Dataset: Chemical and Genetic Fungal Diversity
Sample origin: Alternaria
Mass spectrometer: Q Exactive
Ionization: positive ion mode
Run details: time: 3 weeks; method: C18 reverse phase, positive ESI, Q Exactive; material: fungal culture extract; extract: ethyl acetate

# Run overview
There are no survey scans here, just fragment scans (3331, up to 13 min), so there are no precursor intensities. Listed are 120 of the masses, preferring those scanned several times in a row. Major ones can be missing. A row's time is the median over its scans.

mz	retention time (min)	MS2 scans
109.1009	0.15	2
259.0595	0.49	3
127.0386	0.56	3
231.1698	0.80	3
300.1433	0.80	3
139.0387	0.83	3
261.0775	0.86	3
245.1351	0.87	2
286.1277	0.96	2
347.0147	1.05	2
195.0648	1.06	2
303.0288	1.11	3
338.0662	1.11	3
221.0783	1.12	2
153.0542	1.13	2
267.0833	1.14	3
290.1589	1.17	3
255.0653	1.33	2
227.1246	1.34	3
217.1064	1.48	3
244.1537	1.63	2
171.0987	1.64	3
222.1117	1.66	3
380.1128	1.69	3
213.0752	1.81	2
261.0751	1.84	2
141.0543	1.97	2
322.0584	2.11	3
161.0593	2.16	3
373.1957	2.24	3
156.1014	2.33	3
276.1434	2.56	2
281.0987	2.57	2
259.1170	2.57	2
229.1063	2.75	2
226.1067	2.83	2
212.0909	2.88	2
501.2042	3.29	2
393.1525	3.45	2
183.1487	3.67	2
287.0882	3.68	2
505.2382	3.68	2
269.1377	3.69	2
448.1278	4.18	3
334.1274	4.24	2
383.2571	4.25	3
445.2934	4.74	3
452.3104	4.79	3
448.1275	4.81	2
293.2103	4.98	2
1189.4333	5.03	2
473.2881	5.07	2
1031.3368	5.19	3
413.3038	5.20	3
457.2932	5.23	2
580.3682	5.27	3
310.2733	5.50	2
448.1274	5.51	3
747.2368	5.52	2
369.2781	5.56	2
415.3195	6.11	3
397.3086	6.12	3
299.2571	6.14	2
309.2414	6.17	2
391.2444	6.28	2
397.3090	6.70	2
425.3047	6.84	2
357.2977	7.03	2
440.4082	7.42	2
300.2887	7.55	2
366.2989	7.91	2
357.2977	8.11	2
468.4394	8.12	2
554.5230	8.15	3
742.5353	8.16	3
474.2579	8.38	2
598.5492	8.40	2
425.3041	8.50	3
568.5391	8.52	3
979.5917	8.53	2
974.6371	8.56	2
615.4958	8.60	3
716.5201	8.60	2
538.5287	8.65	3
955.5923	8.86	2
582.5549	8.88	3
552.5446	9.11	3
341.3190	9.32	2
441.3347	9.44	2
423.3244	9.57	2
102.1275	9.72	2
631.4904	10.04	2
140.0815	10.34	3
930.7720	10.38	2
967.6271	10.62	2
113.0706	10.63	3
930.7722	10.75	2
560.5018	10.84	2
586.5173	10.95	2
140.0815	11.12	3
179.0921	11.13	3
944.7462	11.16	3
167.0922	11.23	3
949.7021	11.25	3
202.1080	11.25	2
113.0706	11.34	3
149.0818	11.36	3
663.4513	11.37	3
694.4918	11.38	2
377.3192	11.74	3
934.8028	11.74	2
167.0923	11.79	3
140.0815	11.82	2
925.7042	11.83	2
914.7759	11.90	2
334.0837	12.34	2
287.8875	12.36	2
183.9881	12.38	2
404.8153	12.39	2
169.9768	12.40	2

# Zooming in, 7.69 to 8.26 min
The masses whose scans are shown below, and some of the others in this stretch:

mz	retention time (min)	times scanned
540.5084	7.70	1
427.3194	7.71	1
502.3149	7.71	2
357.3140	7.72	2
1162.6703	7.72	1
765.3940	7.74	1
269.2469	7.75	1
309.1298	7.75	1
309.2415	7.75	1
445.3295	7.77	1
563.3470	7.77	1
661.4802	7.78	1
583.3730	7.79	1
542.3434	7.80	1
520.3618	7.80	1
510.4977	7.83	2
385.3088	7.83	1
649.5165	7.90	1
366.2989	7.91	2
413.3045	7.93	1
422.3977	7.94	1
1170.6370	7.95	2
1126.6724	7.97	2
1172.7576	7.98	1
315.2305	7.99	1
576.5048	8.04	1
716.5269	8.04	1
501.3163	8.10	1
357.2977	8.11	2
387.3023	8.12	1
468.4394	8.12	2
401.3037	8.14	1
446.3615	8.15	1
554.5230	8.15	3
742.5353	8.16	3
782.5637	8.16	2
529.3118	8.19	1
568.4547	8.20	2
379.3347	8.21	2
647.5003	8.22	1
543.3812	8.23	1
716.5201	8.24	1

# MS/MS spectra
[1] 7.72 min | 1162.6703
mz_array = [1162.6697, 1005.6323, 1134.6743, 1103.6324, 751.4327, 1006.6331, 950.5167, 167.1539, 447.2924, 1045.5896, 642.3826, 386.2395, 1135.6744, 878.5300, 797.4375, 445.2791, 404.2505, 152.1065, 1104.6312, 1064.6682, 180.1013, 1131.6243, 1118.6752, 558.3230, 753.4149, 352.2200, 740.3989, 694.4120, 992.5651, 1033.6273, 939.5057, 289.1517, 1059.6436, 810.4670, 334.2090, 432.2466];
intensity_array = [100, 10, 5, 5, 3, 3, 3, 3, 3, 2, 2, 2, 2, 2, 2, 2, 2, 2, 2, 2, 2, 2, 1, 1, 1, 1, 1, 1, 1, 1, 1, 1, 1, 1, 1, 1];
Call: Ion formula probably C58H93N9NaO14+. Class: Peptidomimetics. Another ion of the same compound would help confirm this.
Assigned peaks: 152.1065 C9H14NO+ | 167.1539 C10H19N2+ | 180.1013 C10H14NO2+ | 1033.6273 C53H86N8NaO11+ | 1045.5896 C53H82N8NaO12+ | 1064.6682 C54H91N9NaO11+ (loss of C4H2O3) | 1131.6243 C57H88N8NaO14+ (loss of CH5N) | 1134.6743 C57H93N9NaO13+ (loss of CO) | 1162.6697 C58H93N9NaO14+ (precursor)

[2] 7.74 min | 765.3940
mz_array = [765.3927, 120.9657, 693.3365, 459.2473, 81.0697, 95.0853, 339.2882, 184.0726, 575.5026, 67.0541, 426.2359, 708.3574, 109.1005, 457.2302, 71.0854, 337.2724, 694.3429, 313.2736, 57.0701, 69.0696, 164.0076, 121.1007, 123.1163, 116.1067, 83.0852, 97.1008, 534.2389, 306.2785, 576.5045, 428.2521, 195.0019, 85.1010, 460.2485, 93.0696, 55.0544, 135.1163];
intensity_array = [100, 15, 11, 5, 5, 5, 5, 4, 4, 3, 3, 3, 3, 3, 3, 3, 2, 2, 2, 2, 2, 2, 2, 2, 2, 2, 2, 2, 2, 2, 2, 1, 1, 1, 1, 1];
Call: Low-mass fragments fit 135.1163 C10H15+, 123.1163 C9H15+, 116.1067 C6H14NO+, 109.1005 C8H13+, 97.1008 C7H13+, 95.0853 C7H11+, 93.0696 C7H9+, 85.1010 C6H13+, 83.0852 C6H11+, 81.0697 C6H9+, 71.0854 C5H11+, 69.0696 C5H9+, 67.0541 C5H7+, 57.0701 C4H9+, 55.0544 C4H7+.

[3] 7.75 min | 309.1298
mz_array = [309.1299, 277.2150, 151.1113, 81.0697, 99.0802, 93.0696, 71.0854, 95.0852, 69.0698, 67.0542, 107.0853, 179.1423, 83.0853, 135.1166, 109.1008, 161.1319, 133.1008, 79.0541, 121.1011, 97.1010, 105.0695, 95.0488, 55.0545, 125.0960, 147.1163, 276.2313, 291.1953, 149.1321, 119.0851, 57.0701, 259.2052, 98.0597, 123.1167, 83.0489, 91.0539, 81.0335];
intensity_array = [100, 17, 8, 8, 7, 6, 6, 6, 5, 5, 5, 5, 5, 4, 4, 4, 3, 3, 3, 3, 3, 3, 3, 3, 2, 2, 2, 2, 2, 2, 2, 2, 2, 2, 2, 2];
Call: Ion formula probably C14H22NaO6+. This scan alone may not settle the call.
Assigned peaks: 55.0545 C4H7+ | 57.0701 C4H9+ | 67.0542 C5H7+ | 69.0698 C5H9+ | 71.0854 C5H11+ | 79.0541 C6H7+ | 81.0335 C5H5O+ | 81.0697 C6H9+ | 83.0489 C5H7O+ | 83.0853 C6H11+ | 91.0539 C7H7+ | 93.0696 C7H9+ | 95.0488 C6H7O+ | 95.0852 C7H11+ | 97.1010 C7H13+ | 99.0802 C6H11O+ | 105.0695 C8H9+ | 107.0853 C8H11+ | 109.1008 C8H13+ | 119.0851 C9H11+ | 123.1167 C9H15+ | 125.0960 C8H13O+ | 133.1008 C10H13+ | 135.1166 C10H15+ | 147.1163 C11H15+ | 149.1321 C11H17+ | 151.1113 C10H15O+ | 161.1319 C12H17+ | 179.1423 C12H19O+ | 309.1299 C14H22NaO6+ (precursor)

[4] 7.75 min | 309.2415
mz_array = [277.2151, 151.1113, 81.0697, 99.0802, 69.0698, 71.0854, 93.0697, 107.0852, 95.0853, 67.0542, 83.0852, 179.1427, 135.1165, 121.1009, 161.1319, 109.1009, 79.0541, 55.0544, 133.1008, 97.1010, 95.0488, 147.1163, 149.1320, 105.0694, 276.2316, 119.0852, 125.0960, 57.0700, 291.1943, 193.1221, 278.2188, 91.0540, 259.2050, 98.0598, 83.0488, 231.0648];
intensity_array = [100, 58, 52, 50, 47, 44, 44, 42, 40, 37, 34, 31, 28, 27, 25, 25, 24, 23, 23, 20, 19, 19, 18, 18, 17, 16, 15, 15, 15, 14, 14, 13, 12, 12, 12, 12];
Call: Probably FA 18:3;O methyl ester, C19H32O3, as [M+H]+.
Assigned peaks: 55.0544 C4H7+ | 57.0700 C4H9+ | 67.0542 C5H7+ | 69.0698 C5H9+ | 71.0854 C5H11+ | 79.0541 C6H7+ | 81.0697 C6H9+ | 83.0488 C5H7O+ | 83.0852 C6H11+ | 91.0540 C7H7+ | 93.0697 C7H9+ | 95.0488 C6H7O+ | 95.0853 C7H11+ | 97.1010 C7H13+ | 99.0802 C6H11O+ | 105.0694 C8H9+ | 107.0852 C8H11+ | 109.1009 C8H13+ | 119.0852 C9H11+ | 125.0960 C8H13O+ | 133.1008 C10H13+ | 135.1165 C10H15+ | 147.1163 C11H15+ | 149.1320 C11H17+ | 151.1113 C10H15O+ | 161.1319 C12H17+ | 179.1427 C12H19O+ | 193.1221 C12H17O2+ | 259.2050 C18H27O+ | 277.2151 C18H29O2+ (loss of CH4O)

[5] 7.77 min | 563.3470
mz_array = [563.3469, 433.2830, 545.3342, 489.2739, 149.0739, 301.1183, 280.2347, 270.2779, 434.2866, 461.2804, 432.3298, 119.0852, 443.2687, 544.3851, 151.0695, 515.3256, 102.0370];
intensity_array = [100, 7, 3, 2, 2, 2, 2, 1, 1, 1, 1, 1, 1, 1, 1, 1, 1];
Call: Ion C29H52N2NaO5S+, likely [M+Na]+ of C29H52N2O5S; structure open.
Structure candidates for C29H52N2O5S [M+Na]+, most likely first: CCCCCC=CCC=CCCCCCCCC(=O)SCCNC(=O)CCNC(=O)C(O)C(C)(C)CO (in silico), p=0.21 | not listed, p=0.79
Assigned peaks: 102.0370 C4H8NS+ | 119.0852 C9H11+ | 149.0739 C5H13N2OS+ | 270.2779 C17H36NO+ | 432.3298 C27H46NOS+ | 443.2687 C24H40N2NaO2S+ | 489.2739 C25H42N2NaO4S+ (loss of C4H10O) | 515.3256 C28H48N2NaO3S+ (loss of CH4O2) | 563.3469 C29H52N2NaO5S+ (precursor)

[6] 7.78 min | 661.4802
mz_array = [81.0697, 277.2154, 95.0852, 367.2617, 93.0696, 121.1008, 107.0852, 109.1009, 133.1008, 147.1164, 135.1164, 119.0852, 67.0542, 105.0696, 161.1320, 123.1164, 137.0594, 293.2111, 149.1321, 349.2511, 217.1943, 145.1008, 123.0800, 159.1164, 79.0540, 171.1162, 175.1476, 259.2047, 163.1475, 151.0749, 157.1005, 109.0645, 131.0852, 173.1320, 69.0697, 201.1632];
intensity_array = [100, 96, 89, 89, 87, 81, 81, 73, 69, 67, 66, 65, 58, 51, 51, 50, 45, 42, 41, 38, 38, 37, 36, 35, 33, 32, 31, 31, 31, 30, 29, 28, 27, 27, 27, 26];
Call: Candidate ion formulas, none certain: C43H65O5+, score 0.74. Top candidate: [M+H]+ of C43H64O5. If C43H65O5+: assigned product ions: 367.2617 C25H35O2+, 349.2511 C25H33O+, 293.2111 C18H29O3+, 277.2154 C18H29O2+, 259.2047 C18H27O+, 217.1943 C16H25+, 201.1632 C15H21+, 175.1476 C13H19+, 173.1320 C13H17+, 171.1162 C13H15+, 163.1475 C12H19+, 161.1320 C12H17+, 159.1164 C12H15+, 157.1005 C12H13+, 151.0749 C9H11O2+, 149.1321 C11H17+, 147.1164 C11H15+, 145.1008 C11H13+, 137.0594 C8H9O2+, 135.1164 C10H15+, 133.1008 C10H13+, 131.0852 C10H11+, 123.1164 C9H15+, 123.0800 C8H11O+, 119.0852 C9H11+, 109.1009 C8H13+, 109.0645 C7H9O+, 107.0852 C8H11+, 105.0696 C8H9+, 95.0852 C7H11+, 93.0696 C7H9+, 81.0697 C6H9+, 79.0540 C6H7+, 69.0697 C5H9+, 67.0542 C5H7+.

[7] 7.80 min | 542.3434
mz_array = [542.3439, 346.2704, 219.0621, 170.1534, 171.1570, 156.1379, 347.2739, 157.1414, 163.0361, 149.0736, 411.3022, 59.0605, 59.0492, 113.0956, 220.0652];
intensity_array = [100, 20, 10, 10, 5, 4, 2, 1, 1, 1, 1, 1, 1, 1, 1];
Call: Low-mass fragments fit 170.1534 C10H20NO+, 156.1379 C9H18NO+.

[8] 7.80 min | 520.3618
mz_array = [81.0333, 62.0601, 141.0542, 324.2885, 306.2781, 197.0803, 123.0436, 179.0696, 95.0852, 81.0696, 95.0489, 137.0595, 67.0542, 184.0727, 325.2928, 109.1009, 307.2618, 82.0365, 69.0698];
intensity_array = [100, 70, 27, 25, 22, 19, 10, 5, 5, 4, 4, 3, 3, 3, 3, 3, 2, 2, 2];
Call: Level 4: C30H50NO6+.
Assigned peaks: 62.0601 C2H8NO+ | 81.0333 C5H5O+ | 81.0696 C6H9+ | 95.0852 C7H11+ | 123.0436 C7H7O2+ | 141.0542 C7H9O3+ | 179.0696 C10H11O3+ | 197.0803 C10H13O4+ | 306.2781 C20H36NO+ | 324.2885 C20H38NO2+

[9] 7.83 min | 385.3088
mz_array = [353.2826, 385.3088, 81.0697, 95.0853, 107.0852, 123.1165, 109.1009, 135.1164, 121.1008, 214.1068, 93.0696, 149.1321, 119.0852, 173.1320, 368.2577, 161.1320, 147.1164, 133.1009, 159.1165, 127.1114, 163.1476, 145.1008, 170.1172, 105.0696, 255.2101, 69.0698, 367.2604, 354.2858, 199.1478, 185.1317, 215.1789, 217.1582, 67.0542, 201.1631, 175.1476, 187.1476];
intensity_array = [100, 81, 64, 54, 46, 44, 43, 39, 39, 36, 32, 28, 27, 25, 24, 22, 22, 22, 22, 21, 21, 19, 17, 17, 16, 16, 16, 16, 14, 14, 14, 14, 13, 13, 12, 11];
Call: Composition C26H41O2+; not identified further.
Assigned peaks: 67.0542 C5H7+ | 69.0698 C5H9+ | 81.0697 C6H9+ | 93.0696 C7H9+ | 95.0853 C7H11+ | 105.0696 C8H9+ | 107.0852 C8H11+ | 109.1009 C8H13+ | 119.0852 C9H11+ | 123.1165 C9H15+ | 127.1114 C8H15O+ | 133.1009 C10H13+ | 135.1164 C10H15+ | 145.1008 C11H13+ | 147.1164 C11H15+ | 149.1321 C11H17+ | 159.1165 C12H15+ | 161.1320 C12H17+ | 163.1476 C12H19+ | 173.1320 C13H17+ | 175.1476 C13H19+ | 185.1317 C14H17+ | 187.1476 C14H19+ | 199.1478 C15H19+ | 201.1631 C15H21+ | 215.1789 C16H23+ | 217.1582 C15H21O+ | 255.2101 C19H27+ | 353.2826 C25H37O+ (loss of CH4O) | 385.3088 C26H41O2+ (precursor)

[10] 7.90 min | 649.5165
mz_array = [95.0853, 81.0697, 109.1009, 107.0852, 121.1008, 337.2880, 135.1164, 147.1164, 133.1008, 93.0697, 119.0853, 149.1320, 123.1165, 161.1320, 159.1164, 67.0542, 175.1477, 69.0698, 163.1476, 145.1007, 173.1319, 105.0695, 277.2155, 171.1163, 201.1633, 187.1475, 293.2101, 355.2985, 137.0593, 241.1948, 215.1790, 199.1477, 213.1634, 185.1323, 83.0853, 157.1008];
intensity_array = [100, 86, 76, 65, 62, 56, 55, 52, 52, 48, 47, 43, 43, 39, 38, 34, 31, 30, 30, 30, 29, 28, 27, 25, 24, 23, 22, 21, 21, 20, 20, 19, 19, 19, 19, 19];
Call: Ion formula probably C43H69O4+.
Assigned peaks: 67.0542 C5H7+ | 69.0698 C5H9+ | 81.0697 C6H9+ | 83.0853 C6H11+ | 93.0697 C7H9+ | 95.0853 C7H11+ | 105.0695 C8H9+ | 107.0852 C8H11+ | 109.1009 C8H13+ | 119.0853 C9H11+ | 123.1165 C9H15+ | 133.1008 C10H13+ | 135.1164 C10H15+ | 137.0593 C8H9O2+ | 145.1007 C11H13+ | 147.1164 C11H15+ | 149.1320 C11H17+ | 157.1008 C12H13+ | 159.1164 C12H15+ | 161.1320 C12H17+ | 163.1476 C12H19+ | 171.1163 C13H15+ | 173.1319 C13H17+ | 175.1477 C13H19+ | 185.1323 C14H17+ | 187.1475 C14H19+ | 199.1477 C15H19+ | 201.1633 C15H21+ | 213.1634 C16H21+ | 215.1790 C16H23+ | 241.1948 C18H25+ | 277.2155 C18H29O2+ | 293.2101 C18H29O3+ | 337.2880 C25H37+ | 355.2985 C25H39O+

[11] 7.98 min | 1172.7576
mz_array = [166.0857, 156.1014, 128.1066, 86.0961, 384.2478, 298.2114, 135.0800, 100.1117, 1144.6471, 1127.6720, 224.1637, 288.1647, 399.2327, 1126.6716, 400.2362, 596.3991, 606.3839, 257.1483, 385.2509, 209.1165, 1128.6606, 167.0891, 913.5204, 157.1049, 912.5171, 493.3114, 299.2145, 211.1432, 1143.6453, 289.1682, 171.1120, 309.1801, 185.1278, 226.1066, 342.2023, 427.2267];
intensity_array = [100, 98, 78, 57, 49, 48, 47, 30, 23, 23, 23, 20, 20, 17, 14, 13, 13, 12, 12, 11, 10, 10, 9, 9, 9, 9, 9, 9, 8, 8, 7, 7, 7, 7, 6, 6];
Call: Low-mass fragments fit 171.1120 C8H15N2O2+, 156.1014 C8H14NO2+, 135.0800 C9H11O+, 128.1066 C7H14NO+, 100.1117 C6H14N+, 86.0961 C5H12N+. Commonly read as 86.0961 (leucine or isoleucine immonium), though other structures fit.

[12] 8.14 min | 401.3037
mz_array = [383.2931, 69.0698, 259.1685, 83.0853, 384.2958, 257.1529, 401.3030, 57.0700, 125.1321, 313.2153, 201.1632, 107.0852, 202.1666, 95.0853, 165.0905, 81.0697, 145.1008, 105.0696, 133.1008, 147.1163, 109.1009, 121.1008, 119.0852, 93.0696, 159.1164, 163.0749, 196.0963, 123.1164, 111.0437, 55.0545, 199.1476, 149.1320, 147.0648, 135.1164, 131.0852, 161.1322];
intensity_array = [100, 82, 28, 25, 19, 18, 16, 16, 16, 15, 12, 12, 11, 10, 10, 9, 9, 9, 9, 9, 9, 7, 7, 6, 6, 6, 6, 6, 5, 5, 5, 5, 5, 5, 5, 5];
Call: Composition C26H41O3+; not identified further.
Assigned peaks: 55.0545 C4H7+ | 57.0700 C4H9+ | 69.0698 C5H9+ | 81.0697 C6H9+ | 83.0853 C6H11+ | 93.0696 C7H9+ | 95.0853 C7H11+ | 105.0696 C8H9+ | 107.0852 C8H11+ | 109.1009 C8H13+ | 111.0437 C6H7O2+ | 119.0852 C9H11+ | 123.1164 C9H15+ | 125.1321 C9H17+ | 131.0852 C10H11+ | 133.1008 C10H13+ | 135.1164 C10H15+ | 145.1008 C11H13+ | 147.1163 C11H15+ | 149.1320 C11H17+ | 159.1164 C12H15+ | 161.1322 C12H17+ | 163.0749 C10H11O2+ | 165.0905 C10H13O2+ | 199.1476 C15H19+ | 201.1632 C15H21+ | 257.1529 C17H21O2+ | 259.1685 C17H23O2+ | 313.2153 C21H29O2+ (loss of C5H12O) | 383.2931 C26H39O2+ (loss of H2O) | 401.3030 C26H41O3+ (precursor)

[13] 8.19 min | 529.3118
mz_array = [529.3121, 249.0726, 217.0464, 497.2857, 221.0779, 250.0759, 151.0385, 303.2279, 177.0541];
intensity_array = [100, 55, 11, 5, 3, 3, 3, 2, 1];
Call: Ion C29H46NaO7+, likely [M+Na]+ of C29H46O7; structure open.
Assigned peaks: 151.0385 C8H7O3+ | 217.0464 C10H10NaO4+ | 221.0779 C10H14NaO4+ | 249.0726 C11H14NaO5+ | 303.2279 C18H32NaO2+ | 497.2857 C28H42NaO6+ (loss of CH4O) | 529.3121 C29H46NaO7+ (precursor)

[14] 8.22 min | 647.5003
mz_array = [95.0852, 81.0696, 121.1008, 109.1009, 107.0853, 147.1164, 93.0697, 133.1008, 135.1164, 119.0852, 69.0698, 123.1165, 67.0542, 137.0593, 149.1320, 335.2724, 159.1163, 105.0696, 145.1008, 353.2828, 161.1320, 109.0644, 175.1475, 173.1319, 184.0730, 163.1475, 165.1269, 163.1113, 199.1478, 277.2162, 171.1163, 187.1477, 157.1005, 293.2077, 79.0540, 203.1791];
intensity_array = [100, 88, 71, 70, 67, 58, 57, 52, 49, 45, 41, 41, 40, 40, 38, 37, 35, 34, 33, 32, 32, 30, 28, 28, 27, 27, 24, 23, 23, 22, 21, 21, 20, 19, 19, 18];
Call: Candidate ion formulas, none certain: C43H67O4+, score 0.57. Top candidate: [M+H]+ of C43H66O4. If C43H67O4+: fragments: 353.2828 C25H37O+, 335.2724 C25H35+, 277.2162 C18H29O2+, 203.1791 C15H23+, 199.1478 C15H19+, 187.1477 C14H19+, 175.1475 C13H19+, 173.1319 C13H17+, 171.1163 C13H15+, 165.1269 C11H17O+, 163.1475 C12H19+, 163.1113 C11H15O+, 161.1320 C12H17+, 159.1163 C12H15+, 157.1005 C12H13+, 149.1320 C11H17+, 147.1164 C11H15+, 145.1008 C11H13+, 137.0593 C8H9O2+, 135.1164 C10H15+, 133.1008 C10H13+, 123.1165 C9H15+, 119.0852 C9H11+, 109.1009 C8H13+, 109.0644 C7H9O+, 107.0853 C8H11+, 105.0696 C8H9+, 95.0852 C7H11+, 93.0697 C7H9+, 81.0696 C6H9+, 79.0540 C6H7+, 69.0698 C5H9+, 67.0542 C5H7+.

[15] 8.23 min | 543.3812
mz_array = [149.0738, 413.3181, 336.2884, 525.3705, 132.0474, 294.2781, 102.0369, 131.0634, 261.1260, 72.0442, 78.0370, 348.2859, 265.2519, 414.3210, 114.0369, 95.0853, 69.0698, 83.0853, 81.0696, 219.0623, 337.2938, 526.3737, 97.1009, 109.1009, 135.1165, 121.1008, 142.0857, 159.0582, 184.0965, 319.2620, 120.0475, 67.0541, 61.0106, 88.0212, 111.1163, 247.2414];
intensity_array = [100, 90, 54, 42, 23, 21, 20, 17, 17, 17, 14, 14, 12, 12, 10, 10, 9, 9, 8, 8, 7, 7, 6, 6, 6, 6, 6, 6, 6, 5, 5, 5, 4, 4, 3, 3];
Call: Ion C29H55N2O5S+, likely [M+H]+ of C29H54N2O5S; structure open.
Structure candidates for C29H54N2O5S [M+H]+, most likely first: CCCCCCCCC=CCCCCCCCC(=O)SCCNC(=O)CCNC(=O)C(O)C(C)(C)CO (in silico), p=0.11 | not listed, p=0.89
Assigned peaks: 61.0106 C2H5S+ | 67.0541 C5H7+ | 69.0698 C5H9+ | 72.0442 C3H6NO+ | 78.0370 C2H8NS+ | 81.0696 C6H9+ | 83.0853 C6H11+ | 88.0212 C3H6NS+ | 95.0853 C7H11+ | 97.1009 C7H13+ | 102.0369 C4H8NS+ | 109.1009 C8H13+ | 114.0369 C5H8NS+ | 120.0475 C4H10NOS+ | 131.0634 C5H11N2S+ | 132.0474 C5H10NOS+ | 135.1165 C10H15+ | 142.0857 C7H12NO2+ | 149.0738 C5H13N2OS+ | 159.0582 C6H11N2OS+ | 184.0965 C9H14NO3+ | 265.2519 C18H33O+ | 294.2781 C19H36NO+ | 319.2620 C21H35O2+ | 336.2884 C21H38NO2+ | 413.3181 C23H45N2O2S+ | 525.3705 C29H53N2O4S+ (loss of H2O)

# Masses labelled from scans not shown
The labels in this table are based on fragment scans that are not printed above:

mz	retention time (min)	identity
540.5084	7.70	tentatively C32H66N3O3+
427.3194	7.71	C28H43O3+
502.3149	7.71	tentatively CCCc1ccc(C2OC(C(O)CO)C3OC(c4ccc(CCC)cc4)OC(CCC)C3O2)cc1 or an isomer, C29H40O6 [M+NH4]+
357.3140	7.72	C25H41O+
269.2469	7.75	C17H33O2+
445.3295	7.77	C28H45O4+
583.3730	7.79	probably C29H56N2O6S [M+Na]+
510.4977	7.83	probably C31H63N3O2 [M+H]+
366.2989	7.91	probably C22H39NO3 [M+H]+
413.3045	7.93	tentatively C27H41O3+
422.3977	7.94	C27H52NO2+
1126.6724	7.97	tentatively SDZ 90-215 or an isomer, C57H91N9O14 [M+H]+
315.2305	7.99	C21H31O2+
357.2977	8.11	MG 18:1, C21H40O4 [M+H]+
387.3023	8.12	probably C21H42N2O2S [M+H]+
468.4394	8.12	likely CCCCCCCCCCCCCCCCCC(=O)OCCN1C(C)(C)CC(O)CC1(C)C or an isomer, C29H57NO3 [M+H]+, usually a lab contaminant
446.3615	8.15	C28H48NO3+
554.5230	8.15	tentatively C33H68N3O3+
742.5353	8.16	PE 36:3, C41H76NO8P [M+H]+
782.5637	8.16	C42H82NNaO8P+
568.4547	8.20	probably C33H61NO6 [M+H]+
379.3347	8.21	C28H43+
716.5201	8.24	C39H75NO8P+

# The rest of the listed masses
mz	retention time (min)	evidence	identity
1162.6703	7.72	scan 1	tentatively C58H93N9NaO14+
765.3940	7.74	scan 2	not assigned
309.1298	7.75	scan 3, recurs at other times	tentatively C14H22NaO6+ (perhaps background, or a peak's tail)
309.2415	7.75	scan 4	likely FA 18:3;O methyl ester, C19H32O3 [M+H]+
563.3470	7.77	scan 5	probably C29H52N2O5S [M+Na]+
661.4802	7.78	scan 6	not assigned
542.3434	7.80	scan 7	not assigned
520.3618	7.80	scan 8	C30H50NO6+
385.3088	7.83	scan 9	C26H41O2+
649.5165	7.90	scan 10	tentatively C43H69O4+
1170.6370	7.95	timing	probably [M+2Na-H]+ of the molecule that gives 1126.6724 (tentatively SDZ 90-215 or an isomer)
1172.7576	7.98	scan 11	not assigned
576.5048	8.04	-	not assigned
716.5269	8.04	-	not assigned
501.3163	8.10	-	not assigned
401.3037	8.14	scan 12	C26H41O3+
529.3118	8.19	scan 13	probably C29H46O7 [M+Na]+
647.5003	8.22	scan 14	not assigned
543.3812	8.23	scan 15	probably C29H54N2O5S [M+H]+

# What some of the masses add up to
- At 7.97 min, 2 masses probably come from one molecule, tentatively SDZ 90-215 or an isomer (C57H91N9O14): 1126.6724 [M+H]+ and 1170.6370 [M+2Na-H]+.